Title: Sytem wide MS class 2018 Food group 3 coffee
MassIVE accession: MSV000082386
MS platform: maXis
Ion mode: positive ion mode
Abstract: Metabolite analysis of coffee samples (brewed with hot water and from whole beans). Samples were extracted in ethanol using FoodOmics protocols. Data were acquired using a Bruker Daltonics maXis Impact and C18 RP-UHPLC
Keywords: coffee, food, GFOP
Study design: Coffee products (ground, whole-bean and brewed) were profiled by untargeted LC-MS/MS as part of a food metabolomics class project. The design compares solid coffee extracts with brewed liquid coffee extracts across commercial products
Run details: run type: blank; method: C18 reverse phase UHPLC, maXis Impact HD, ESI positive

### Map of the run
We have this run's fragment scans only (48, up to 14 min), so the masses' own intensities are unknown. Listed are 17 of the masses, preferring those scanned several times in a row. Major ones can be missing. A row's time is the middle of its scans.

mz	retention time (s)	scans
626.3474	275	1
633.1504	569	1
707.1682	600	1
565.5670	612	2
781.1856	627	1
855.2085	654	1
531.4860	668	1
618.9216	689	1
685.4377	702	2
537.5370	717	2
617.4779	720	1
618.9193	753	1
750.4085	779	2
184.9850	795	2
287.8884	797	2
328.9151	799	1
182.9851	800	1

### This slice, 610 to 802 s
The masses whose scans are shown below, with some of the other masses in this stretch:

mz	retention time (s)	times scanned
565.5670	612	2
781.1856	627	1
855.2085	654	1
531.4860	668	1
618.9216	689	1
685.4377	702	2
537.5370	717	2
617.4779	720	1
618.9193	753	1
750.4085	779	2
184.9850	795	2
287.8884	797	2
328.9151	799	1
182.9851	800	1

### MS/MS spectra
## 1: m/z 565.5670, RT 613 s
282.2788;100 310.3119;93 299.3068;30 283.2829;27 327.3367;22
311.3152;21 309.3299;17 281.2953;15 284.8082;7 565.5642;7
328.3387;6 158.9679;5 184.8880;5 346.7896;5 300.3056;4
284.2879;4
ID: Best ion formula, uncertain: C36H73N2O2+. The call may need more than this one scan. Confidence 0.83.
Structure candidates for C36H72N2O2 [M+H]+, most likely first: N-[2-(hexadecanoylamino)ethyl]octadecanamide, CCCCCCCCCCCCCCCCCC(=O)NCCNC(=O)CCCCCCCCCCCCCCC: 11%; CCCCCCCCCCCCCCCC(=O)NCCN(CC)C(=O)CCCCCCCCCCCCCCC (in silico): 5%; not listed: 84%
Fragment ions: m/z 281.2953 C18H37N2+; m/z 282.2788 C18H36NO+; m/z 299.3068 C18H39N2O+; m/z 310.3119 C20H40NO+; m/z 327.3367 C20H43N2O+; m/z 565.5642 C36H73N2O2+ (precursor)

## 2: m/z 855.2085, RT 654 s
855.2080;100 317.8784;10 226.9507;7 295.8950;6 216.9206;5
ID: Likely siloxane background ion. This scan alone may not settle the call. Confidence 0.93.

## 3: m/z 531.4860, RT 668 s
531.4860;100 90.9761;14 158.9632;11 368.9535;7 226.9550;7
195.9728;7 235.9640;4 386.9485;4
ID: The ion is C32H64N2NaO2+. This ion alone may not settle the call.

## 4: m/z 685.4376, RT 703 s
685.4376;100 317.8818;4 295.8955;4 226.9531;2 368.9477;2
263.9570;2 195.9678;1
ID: Best ion formula, uncertain: C42H63NaO4P+. This ion alone may not settle the call.

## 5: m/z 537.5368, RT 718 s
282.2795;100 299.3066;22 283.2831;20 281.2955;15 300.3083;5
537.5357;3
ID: Tentatively N-[2-(hexadecanoylamino)ethyl]hexadecanamide, CCCCCCCCCCCCCCCC(=O)NCCNC(=O)CCCCCCCCCCCCCCC or a related isomer (C34H68N2O2, [M+H]+). Confidence 0.68. Class: Fatty Acyls.
Fragment ions: m/z 281.2955 C18H37N2+; m/z 282.2795 C18H36NO+; m/z 299.3066 C18H39N2O+; m/z 537.5357 C34H69N2O2+ (precursor)

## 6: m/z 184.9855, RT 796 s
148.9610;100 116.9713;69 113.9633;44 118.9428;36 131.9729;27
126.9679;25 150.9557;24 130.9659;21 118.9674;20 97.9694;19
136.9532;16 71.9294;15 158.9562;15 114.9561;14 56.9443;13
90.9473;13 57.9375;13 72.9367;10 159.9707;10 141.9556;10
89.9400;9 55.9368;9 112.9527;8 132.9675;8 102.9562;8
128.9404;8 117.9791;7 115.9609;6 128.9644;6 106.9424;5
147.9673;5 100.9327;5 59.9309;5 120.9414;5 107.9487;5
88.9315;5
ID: Likely inorganic or metal-containing ion. Confidence 0.80.

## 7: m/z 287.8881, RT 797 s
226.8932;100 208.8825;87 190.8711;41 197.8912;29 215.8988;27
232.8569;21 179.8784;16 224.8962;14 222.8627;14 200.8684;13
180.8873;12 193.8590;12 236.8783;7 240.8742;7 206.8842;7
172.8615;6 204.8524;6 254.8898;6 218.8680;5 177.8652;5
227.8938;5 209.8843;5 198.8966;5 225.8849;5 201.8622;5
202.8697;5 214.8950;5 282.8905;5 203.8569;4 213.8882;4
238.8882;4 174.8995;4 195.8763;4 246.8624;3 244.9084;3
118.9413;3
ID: Likely inorganic or metal-containing ion. Confidence 0.80.

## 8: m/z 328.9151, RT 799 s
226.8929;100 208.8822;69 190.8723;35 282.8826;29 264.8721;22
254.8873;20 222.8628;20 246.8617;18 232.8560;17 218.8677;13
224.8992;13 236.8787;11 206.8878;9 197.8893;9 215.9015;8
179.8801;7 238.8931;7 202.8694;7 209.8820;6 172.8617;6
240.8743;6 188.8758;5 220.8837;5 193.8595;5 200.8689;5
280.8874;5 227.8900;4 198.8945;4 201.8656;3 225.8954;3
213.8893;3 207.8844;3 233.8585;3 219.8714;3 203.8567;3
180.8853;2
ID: Likely inorganic or metal-containing ion. Confidence 0.80.

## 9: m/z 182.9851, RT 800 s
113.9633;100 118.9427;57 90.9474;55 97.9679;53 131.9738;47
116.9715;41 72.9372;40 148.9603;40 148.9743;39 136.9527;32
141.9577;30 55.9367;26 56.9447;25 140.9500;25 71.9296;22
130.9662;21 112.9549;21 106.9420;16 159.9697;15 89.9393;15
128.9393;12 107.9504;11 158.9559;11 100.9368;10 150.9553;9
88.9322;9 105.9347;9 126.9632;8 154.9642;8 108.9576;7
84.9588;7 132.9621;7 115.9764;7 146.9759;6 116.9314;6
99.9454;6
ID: Likely inorganic or metal-containing ion. Confidence 0.80.

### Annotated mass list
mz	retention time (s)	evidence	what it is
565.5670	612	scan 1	tentatively C36H73N2O2+
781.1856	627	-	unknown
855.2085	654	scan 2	probably a siloxane background ion
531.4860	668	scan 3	probably C32H64N2NaO2+
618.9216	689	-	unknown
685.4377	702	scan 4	tentatively C42H63NaO4P+
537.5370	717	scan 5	tentatively N-[2-(hexadecanoylamino)ethyl]hexadecanamide or an isomer, C34H68N2O2 [M+H]+, usually a lab contaminant
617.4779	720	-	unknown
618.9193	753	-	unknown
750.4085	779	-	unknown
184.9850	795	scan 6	probably an inorganic or metal-containing ion
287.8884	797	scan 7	probably an inorganic or metal-containing ion
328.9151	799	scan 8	probably an inorganic or metal-containing ion
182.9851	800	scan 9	probably an inorganic or metal-containing ion